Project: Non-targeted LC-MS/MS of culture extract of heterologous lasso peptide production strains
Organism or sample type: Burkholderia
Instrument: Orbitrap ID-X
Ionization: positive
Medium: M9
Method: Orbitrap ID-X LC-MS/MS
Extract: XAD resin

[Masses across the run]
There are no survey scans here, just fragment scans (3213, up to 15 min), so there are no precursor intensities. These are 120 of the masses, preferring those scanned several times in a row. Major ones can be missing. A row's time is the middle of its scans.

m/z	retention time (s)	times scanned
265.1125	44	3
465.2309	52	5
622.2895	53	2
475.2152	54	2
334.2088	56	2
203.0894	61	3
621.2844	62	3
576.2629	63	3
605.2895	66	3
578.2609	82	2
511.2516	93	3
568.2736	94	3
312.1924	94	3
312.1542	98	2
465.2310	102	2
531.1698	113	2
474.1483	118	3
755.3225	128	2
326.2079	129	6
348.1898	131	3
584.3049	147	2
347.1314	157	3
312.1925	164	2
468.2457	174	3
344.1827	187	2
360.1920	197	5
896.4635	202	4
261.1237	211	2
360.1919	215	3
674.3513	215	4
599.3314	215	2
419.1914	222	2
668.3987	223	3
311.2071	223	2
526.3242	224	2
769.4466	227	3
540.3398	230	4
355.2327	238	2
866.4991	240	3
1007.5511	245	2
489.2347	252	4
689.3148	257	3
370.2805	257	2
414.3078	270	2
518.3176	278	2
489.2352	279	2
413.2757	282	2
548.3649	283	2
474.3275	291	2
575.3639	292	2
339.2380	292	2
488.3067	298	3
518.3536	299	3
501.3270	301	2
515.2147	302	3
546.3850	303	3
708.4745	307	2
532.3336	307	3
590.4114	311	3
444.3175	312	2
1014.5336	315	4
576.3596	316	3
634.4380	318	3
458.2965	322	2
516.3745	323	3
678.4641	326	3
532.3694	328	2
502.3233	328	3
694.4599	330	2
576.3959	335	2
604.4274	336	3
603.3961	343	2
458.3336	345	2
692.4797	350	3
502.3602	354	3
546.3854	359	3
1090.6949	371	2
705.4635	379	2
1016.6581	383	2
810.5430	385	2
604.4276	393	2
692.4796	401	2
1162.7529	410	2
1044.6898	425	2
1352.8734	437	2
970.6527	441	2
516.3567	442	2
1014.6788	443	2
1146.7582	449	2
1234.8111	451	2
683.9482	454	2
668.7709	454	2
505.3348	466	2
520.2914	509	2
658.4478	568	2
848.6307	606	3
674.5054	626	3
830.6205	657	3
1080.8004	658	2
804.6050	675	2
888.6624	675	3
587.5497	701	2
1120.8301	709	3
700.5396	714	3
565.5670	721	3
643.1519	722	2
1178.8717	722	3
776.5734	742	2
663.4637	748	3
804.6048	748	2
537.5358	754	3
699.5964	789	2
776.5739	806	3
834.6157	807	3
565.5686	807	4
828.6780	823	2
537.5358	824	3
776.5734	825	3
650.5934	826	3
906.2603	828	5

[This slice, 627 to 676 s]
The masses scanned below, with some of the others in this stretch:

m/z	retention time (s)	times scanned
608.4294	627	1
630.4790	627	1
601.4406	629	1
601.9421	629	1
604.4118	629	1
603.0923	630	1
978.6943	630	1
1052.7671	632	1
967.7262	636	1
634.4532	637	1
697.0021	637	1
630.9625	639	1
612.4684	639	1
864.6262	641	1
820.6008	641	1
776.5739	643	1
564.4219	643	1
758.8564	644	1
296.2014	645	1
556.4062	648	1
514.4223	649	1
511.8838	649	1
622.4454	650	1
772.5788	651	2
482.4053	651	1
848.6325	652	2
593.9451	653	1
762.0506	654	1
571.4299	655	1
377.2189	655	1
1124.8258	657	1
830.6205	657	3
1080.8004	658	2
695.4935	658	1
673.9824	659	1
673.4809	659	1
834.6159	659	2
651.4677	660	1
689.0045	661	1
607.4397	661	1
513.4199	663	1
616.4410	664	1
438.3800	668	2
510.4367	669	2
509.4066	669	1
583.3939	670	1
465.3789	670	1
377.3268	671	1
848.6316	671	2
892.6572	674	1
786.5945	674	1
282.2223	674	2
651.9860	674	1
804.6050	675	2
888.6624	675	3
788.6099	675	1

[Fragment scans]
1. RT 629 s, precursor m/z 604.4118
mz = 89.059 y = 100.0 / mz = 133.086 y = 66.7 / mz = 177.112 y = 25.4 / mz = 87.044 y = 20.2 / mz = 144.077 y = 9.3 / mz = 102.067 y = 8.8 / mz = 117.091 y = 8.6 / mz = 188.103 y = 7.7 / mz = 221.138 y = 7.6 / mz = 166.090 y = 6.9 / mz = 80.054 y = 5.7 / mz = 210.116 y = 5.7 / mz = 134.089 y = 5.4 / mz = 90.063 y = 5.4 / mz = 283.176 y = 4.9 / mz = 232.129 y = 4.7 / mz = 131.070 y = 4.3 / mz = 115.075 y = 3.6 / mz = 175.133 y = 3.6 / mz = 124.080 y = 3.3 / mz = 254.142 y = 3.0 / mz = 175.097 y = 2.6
Low-mass fragments fit 144.077 C5H10N3O2+, 117.091 C6H13O2+, 89.059 C4H9O2+, 87.044 C4H7O2+.

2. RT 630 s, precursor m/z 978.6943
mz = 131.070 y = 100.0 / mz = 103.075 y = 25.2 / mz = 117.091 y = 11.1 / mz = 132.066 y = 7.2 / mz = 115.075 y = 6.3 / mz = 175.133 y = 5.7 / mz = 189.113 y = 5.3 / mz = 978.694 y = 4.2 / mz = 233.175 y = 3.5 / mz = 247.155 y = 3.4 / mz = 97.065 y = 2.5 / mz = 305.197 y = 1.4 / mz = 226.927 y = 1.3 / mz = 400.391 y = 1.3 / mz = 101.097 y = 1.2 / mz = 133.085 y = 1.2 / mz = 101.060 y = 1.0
Low-mass fragments fit 132.066 C5H10NO3+, 131.070 C6H11O3+, 117.091 C6H13O2+, 115.075 C6H11O2+, 103.075 C5H11O2+.

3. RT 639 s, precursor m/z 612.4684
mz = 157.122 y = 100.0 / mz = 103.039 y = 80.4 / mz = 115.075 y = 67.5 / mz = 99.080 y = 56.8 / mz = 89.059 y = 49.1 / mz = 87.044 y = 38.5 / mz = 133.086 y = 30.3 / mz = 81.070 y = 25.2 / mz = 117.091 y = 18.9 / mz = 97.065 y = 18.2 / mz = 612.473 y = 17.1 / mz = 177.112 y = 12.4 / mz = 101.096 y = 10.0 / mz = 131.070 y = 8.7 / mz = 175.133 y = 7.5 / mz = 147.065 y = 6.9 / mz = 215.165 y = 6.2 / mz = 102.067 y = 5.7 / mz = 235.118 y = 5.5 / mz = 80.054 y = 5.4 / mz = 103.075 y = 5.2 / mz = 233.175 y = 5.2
Low-mass fragments fit 157.122 C9H17O2+, 147.065 C6H11O4+, 131.070 C6H11O3+, 117.091 C6H13O2+, 115.075 C6H11O2+, 103.075 C5H11O2+, 103.039 C4H7O3+, 101.096 C6H13O+, 99.080 C6H11O+, 97.065 C6H9O+, 89.059 C4H9O2+, 87.044 C4H7O2+, 81.070 C6H9+. Ranked ion formulas (unconfirmed): C31H66NO10+, score 0.30.

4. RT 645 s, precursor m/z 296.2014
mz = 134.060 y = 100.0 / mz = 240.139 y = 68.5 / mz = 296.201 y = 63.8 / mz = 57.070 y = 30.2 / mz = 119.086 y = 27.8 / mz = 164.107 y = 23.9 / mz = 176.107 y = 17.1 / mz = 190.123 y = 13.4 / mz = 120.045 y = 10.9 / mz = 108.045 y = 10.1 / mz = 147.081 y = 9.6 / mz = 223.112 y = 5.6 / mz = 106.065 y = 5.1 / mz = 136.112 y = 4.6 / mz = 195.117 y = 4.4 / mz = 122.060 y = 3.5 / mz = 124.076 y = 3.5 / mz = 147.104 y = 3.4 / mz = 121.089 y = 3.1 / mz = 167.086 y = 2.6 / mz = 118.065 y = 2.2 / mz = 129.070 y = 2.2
The ion is C20H26NO+.
Annotated peaks:
  57.070 = C4H9+
  106.065 = C7H8N+
  108.045 = C6H6NO+
  119.086 = C9H11+
  120.045 = C7H6NO+
  134.060 = C8H8NO+
  136.112 = C9H14N+
  147.081 = C10H11O+
  164.107 = C10H14NO+
  176.107 = C11H14NO+
  190.123 = C12H16NO+
  195.117 = C15H15+
  223.112 = C16H15O+
  240.139 = C16H18NO+
  296.201 = C20H26NO+ (precursor)

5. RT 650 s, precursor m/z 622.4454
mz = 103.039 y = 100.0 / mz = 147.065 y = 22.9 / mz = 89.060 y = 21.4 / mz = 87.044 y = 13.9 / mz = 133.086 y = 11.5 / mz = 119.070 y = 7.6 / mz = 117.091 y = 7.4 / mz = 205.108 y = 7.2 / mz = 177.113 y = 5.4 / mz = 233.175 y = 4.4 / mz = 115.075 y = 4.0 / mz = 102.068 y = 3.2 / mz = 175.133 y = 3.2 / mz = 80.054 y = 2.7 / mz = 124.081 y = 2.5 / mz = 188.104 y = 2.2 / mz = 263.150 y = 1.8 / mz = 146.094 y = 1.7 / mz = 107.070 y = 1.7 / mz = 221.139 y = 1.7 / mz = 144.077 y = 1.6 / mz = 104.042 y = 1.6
Tentative composition C32H65NO8P+. This scan alone may not settle the call.
Annotated peaks:
  87.044 = C4H7O2+
  103.039 = C4H7O3+
  115.075 = C6H11O2+
  117.091 = C6H13O2+
  119.070 = C5H11O3+
  147.065 = C6H11O4+
  205.108 = C9H17O5+
  233.175 = C12H25O4+

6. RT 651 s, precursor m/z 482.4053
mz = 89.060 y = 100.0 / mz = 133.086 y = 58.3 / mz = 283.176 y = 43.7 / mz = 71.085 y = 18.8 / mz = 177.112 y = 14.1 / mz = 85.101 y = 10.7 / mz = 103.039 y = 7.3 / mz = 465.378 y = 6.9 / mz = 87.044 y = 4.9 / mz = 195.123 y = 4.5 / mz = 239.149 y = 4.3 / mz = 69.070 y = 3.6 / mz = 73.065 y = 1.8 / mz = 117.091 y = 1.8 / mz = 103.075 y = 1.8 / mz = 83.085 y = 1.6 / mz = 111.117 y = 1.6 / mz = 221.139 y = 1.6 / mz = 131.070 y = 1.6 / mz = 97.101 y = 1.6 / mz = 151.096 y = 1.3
Likely formula C25H52O7 ([M+NH4]+, ion C25H56NO7+).
Candidates for C25H52O7 [M+NH4]+, with the chance of each:
  CCCCCCCCCCCCCOCCOCCOCCOCCOCCOCCO (0.28)
  CCCCCCCCCCCC(C)OCCOCCOCCOCCOCCOCCO (in silico) (0.06)
  other (0.66)
Annotated peaks:
  71.085 = C5H11+
  85.101 = C6H13+
  87.044 = C4H7O2+
  103.039 = C4H7O3+
  195.123 = C8H19O5+
  239.149 = C10H23O6+
  283.176 = C12H27O7+
  465.378 = C25H53O7+

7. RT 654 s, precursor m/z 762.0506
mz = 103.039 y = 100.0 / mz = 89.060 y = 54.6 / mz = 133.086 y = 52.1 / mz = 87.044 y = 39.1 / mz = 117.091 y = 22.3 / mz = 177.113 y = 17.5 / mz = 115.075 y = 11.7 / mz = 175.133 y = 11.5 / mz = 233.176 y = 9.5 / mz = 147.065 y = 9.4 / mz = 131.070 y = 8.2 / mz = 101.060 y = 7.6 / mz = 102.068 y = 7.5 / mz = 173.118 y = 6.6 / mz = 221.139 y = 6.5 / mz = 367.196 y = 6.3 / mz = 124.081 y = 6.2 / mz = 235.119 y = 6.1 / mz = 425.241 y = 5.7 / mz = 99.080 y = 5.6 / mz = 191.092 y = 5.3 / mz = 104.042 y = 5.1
Low-mass fragments fit 173.118 C9H17O3+, 147.065 C6H11O4+, 131.070 C6H11O3+, 117.091 C6H13O2+, 115.075 C6H11O2+, 103.039 C4H7O3+, 101.060 C5H9O2+, 99.080 C6H11O+, 89.060 C4H9O2+, 87.044 C4H7O2+.

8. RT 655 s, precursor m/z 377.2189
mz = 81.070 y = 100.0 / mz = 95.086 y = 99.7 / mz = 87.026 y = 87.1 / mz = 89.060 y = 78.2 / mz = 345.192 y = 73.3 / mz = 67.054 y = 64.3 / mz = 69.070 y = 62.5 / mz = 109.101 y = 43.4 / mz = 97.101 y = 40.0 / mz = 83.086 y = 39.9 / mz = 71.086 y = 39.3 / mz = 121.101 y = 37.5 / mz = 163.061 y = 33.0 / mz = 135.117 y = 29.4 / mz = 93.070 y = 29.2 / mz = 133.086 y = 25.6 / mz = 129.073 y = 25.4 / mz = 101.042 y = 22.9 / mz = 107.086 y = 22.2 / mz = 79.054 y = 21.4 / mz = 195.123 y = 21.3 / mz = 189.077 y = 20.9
Tentative composition C18H33O8+.
Annotated peaks:
  67.054 = C5H7+
  69.070 = C5H9+
  71.086 = C5H11+
  79.054 = C6H7+
  81.070 = C6H9+
  83.086 = C6H11+
  89.060 = C4H9O2+
  93.070 = C7H9+
  95.086 = C7H11+
  97.101 = C7H13+
  107.086 = C8H11+
  109.101 = C8H13+
  121.101 = C9H13+
  135.117 = C10H15+
  195.123 = C8H19O5+

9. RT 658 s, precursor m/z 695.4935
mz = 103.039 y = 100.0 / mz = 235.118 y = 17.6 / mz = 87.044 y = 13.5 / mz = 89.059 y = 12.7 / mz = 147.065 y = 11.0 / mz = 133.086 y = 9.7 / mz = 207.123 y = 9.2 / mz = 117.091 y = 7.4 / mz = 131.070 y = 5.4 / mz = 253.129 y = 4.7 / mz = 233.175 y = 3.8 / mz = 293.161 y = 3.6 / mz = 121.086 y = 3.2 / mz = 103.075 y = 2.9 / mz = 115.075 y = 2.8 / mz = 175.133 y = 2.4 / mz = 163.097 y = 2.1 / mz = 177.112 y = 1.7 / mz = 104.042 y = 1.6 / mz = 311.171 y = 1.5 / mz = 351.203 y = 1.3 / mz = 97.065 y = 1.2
Low-mass fragments fit 147.065 C6H11O4+, 131.070 C6H11O3+, 117.091 C6H13O2+, 103.039 C4H7O3+, 89.059 C4H9O2+, 87.044 C4H7O2+. Ranked ion formulas (unconfirmed): C40H71O7S+, score 0.08.

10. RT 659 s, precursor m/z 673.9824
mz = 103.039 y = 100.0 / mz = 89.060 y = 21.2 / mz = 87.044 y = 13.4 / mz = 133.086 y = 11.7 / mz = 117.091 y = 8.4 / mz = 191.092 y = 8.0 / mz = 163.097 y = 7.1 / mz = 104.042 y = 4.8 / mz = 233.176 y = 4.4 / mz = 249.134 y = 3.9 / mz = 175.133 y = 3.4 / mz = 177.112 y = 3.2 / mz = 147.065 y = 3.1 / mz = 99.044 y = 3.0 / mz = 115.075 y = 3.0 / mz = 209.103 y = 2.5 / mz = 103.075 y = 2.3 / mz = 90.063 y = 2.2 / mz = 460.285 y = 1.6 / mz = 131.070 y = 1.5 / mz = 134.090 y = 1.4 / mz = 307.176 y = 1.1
Low-mass fragments fit 163.097 C7H15O4+, 117.091 C6H13O2+, 103.039 C4H7O3+, 89.060 C4H9O2+, 87.044 C4H7O2+.

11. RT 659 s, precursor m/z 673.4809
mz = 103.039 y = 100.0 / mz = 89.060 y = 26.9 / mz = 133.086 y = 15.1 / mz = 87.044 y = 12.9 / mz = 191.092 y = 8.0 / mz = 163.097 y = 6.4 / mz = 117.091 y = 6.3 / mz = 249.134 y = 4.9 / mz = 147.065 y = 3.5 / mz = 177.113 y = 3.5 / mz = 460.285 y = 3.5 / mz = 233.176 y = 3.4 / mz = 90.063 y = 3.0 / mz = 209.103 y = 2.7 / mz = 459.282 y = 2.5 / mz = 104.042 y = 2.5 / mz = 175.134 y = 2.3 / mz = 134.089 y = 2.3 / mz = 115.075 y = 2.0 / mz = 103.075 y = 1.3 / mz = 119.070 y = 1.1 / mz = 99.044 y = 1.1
Low-mass fragments fit 163.097 C7H15O4+, 117.091 C6H13O2+, 103.039 C4H7O3+, 89.060 C4H9O2+, 87.044 C4H7O2+. Ranked ion formulas (unconfirmed): C34H70N2NaO7S+, score 0.10.

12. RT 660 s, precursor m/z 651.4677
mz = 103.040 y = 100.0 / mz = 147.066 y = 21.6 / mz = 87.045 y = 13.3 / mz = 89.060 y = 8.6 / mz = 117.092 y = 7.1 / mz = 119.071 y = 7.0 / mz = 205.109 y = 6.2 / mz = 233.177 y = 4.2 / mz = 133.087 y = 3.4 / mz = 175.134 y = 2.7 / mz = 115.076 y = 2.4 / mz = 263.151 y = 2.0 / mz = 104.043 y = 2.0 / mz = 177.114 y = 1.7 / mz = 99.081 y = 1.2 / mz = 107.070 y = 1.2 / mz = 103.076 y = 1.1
Low-mass fragments fit 147.066 C7H7N4+, 89.060 C4H9O2+, 87.045 C4H7O2+.

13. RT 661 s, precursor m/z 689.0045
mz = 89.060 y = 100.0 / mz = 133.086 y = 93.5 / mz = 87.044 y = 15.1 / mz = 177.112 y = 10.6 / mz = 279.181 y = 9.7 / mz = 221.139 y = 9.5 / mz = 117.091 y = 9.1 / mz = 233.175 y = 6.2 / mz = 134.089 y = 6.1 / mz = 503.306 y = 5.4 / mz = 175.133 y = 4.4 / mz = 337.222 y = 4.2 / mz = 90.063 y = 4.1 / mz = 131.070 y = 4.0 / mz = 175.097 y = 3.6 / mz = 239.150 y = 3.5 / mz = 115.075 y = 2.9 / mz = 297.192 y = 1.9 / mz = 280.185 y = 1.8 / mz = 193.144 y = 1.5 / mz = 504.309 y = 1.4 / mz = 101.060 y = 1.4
Low-mass fragments fit 117.091 C6H13O2+, 89.060 C4H9O2+, 87.044 C4H7O2+.

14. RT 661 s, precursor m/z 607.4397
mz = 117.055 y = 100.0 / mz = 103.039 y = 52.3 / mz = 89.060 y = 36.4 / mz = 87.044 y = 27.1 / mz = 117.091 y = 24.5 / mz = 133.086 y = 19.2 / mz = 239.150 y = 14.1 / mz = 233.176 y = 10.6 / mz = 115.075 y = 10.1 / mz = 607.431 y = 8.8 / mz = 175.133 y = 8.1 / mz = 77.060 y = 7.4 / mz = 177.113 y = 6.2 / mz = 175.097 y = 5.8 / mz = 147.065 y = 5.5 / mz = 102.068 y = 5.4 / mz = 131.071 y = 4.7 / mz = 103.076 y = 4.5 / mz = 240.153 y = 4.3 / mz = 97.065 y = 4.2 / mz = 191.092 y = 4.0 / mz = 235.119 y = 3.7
Low-mass fragments fit 147.065 C6H11O4+, 117.091 C6H13O2+, 117.055 C5H9O3+, 115.075 C6H11O2+, 103.039 C4H7O3+, 89.060 C4H9O2+, 87.044 C4H7O2+, 77.060 C3H9O2+.

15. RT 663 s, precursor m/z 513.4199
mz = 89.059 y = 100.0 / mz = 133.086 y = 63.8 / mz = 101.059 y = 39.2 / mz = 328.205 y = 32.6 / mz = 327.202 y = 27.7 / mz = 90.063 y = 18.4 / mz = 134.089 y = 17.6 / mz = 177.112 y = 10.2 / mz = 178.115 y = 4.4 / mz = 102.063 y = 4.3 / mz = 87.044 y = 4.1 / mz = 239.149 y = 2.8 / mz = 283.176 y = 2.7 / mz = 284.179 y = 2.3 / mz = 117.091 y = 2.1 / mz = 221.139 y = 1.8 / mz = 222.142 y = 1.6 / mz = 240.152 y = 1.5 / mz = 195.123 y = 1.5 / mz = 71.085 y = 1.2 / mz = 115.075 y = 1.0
Likely formula C26H54O8 ([M+NH4]+, ion C26H58NO8+). What was isolated is the M+1 isotope of that ion.

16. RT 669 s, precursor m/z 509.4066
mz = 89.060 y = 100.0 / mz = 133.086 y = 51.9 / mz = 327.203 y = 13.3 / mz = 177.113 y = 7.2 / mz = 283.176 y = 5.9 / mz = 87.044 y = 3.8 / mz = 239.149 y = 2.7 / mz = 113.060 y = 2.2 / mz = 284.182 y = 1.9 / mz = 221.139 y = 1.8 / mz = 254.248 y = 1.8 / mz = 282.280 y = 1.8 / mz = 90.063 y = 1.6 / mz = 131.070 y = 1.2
Likely formula C27H56O8 ([M+H]+, ion C27H57O8+).
Candidates for C27H56O8 [M+H]+, with the chance of each:
  CCCCCCCCCCCCCOCCOCCOCCOCCOCCOCCOCCO (0.17)
  CCCCCCCCCCCC(C)OCCOCCOCCOCCOCCOCCOCCO (in silico) (0.08)
  CC(C)CCCCCCCCCCOCCOCCOCCOCCOCCOCCOCCO (0.04)
  other (0.71)

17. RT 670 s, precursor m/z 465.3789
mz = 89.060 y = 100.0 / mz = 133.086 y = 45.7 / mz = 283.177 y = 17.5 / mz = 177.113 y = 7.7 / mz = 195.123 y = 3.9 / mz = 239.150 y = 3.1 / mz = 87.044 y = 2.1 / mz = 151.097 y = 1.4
Likely formula C25H52O7 ([M+H]+, ion C25H53O7+).
Candidates for C25H52O7 [M+H]+, with the chance of each:
  CCCCCCCCCCCCCOCCOCCOCCOCCOCCOCCO (0.18)
  CCCCCCCCCCCC(C)OCCOCCOCCOCCOCCOCCO (in silico) (0.09)
  other (0.73)

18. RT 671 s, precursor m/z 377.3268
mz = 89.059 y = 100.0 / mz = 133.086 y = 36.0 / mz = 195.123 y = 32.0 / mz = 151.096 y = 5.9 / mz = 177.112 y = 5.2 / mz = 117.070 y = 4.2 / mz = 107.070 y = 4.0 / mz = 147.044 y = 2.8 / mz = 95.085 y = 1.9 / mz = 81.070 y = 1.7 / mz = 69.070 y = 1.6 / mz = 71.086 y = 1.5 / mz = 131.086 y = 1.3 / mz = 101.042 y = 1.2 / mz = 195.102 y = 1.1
Likely formula C21H44O5 ([M+H]+, ion C21H45O5+). Class: Organooxygen compounds.
Candidates for C21H44O5 [M+H]+, with the chance of each:
  2-[2-[2-(2-tridecoxyethoxy)ethoxy]ethoxy]ethanol, CCCCCCCCCCCCCOCCOCCOCCOCCO (0.46)
  2-[2-[2-[2-(11-methyldodecoxy)ethoxy]ethoxy]ethoxy]ethanol, CC(C)CCCCCCCCCCOCCOCCOCCOCCO (0.03)
  other (0.51)
Annotated peaks:
  107.070 = C4H11O3+
  117.070 = C9H9+
  151.096 = C6H15O4+
  195.123 = C8H19O5+

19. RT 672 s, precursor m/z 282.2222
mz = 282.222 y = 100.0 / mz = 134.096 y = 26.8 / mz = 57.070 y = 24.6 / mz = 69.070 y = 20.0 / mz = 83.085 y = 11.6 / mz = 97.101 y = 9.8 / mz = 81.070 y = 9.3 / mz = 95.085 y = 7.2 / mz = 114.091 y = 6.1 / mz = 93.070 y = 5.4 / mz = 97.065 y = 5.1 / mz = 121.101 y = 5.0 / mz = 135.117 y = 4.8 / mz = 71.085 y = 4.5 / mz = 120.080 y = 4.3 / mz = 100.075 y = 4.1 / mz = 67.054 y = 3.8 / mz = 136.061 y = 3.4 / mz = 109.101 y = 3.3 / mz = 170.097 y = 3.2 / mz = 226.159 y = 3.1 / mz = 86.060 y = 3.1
[M+H]+ of C20H27N; probably DBDPA, CC(C)(C)c1ccc(Nc2ccc(C(C)(C)C)cc2)cc1 or a near isomer.
Candidates for C20H27N [M+H]+, with the chance of each:
  DBDPA, CC(C)(C)c1ccc(Nc2ccc(C(C)(C)C)cc2)cc1 (0.30)
  other (0.70)
Annotated peaks:
  57.070 = C4H9+
  67.054 = C5H7+
  69.070 = C5H9+
  71.085 = C5H11+
  81.070 = C6H9+
  83.085 = C6H11+
  93.070 = C7H9+
  95.085 = C7H11+
  97.101 = C7H13+
  109.101 = C8H13+
  120.080 = C8H10N+
  121.101 = C9H13+
  134.096 = C9H12N+
  135.117 = C10H15+
  170.097 = C12H12N+
  226.159 = C16H20N+
  282.222 = C20H28N+ (precursor)

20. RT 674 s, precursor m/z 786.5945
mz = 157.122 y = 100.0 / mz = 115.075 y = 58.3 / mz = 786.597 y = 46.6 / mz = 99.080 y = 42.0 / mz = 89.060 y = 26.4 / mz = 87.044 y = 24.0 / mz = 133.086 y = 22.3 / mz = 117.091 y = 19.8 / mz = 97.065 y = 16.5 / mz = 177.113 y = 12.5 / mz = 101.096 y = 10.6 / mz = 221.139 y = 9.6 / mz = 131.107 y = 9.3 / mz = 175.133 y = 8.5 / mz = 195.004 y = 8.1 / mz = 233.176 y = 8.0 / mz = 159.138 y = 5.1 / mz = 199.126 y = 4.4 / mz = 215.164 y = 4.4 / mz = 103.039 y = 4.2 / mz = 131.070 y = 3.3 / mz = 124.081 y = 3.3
Tentative composition C40H84NO13+. This spectrum alone may not be enough to confirm it.
Candidates for C40H80O13 [M+NH4]+, with the chance of each:
  CCCCCCCCCCCCCCCCCC(=O)OCCOCCOCCOCCOCCOCCOCCOCCOCCOCCOCCO (0.27)
  other (0.73)
Annotated peaks:
  87.044 = C4H7O2+
  89.060 = C4H9O2+
  97.065 = C6H9O+
  99.080 = C6H11O+
  101.096 = C6H13O+
  103.039 = C4H7O3+
  115.075 = C6H11O2+
  117.091 = C6H13O2+
  131.107 = C7H15O2+
  157.122 = C9H17O2+
  159.138 = C9H19O2+
  175.133 = C9H19O3+
  215.164 = C12H23O3+
  221.139 = C10H21O5+
  786.597 = C40H84NO13+ (precursor)

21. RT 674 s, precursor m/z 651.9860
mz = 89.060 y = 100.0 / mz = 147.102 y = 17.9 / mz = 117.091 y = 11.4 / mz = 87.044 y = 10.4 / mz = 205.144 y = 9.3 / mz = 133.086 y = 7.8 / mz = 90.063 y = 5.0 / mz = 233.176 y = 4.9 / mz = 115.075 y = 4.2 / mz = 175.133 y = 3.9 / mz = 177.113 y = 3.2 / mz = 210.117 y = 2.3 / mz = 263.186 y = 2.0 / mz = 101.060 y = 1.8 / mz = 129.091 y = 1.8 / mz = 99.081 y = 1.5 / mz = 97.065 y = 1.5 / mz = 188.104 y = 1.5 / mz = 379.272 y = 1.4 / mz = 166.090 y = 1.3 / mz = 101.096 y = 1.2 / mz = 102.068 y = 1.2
Low-mass fragments fit 147.102 C7H15O3+, 117.091 C6H13O2+, 89.060 C4H9O2+, 87.044 C4H7O2+.

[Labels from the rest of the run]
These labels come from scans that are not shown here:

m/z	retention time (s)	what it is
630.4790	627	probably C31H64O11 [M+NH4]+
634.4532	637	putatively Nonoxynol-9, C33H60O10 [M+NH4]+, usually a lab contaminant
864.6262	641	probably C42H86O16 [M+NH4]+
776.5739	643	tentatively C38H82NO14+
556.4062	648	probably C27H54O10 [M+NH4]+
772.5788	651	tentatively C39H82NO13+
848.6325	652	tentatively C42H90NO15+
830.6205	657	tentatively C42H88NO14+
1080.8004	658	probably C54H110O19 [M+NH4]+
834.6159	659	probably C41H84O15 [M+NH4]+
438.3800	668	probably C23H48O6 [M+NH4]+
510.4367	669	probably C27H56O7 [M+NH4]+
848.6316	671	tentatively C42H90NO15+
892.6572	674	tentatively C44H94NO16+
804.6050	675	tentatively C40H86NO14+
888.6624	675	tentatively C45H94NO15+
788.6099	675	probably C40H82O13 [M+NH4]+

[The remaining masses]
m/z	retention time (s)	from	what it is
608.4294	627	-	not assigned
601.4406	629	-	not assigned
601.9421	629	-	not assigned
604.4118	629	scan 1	not assigned
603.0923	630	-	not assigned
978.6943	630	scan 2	not assigned
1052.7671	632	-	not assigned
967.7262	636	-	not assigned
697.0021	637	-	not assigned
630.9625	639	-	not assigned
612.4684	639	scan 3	not assigned
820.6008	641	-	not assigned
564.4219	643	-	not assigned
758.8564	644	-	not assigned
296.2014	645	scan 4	C20H26NO+
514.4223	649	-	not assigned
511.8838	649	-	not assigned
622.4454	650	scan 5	tentatively C32H65NO8P+
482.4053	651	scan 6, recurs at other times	probably C25H52O7 [M+NH4]+ (perhaps background, or a peak's tail)
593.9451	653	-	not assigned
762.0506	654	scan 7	not assigned
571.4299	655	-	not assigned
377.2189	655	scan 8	tentatively C18H33O8+
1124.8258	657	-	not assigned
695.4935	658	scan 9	not assigned
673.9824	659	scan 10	not assigned
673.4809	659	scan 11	not assigned
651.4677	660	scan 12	not assigned
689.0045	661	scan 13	not assigned
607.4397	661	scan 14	not assigned
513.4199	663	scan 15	perhaps an isotope peak of C26H58NO8+
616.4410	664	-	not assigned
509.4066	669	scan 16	probably C27H56O8 [M+H]+
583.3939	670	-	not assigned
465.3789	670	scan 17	probably C25H52O7 [M+H]+
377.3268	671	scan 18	probably C21H44O5 [M+H]+
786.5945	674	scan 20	tentatively C40H84NO13+
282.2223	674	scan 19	likely DBDPA or an isomer, C20H27N [M+H]+, usually a lab contaminant
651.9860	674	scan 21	not assigned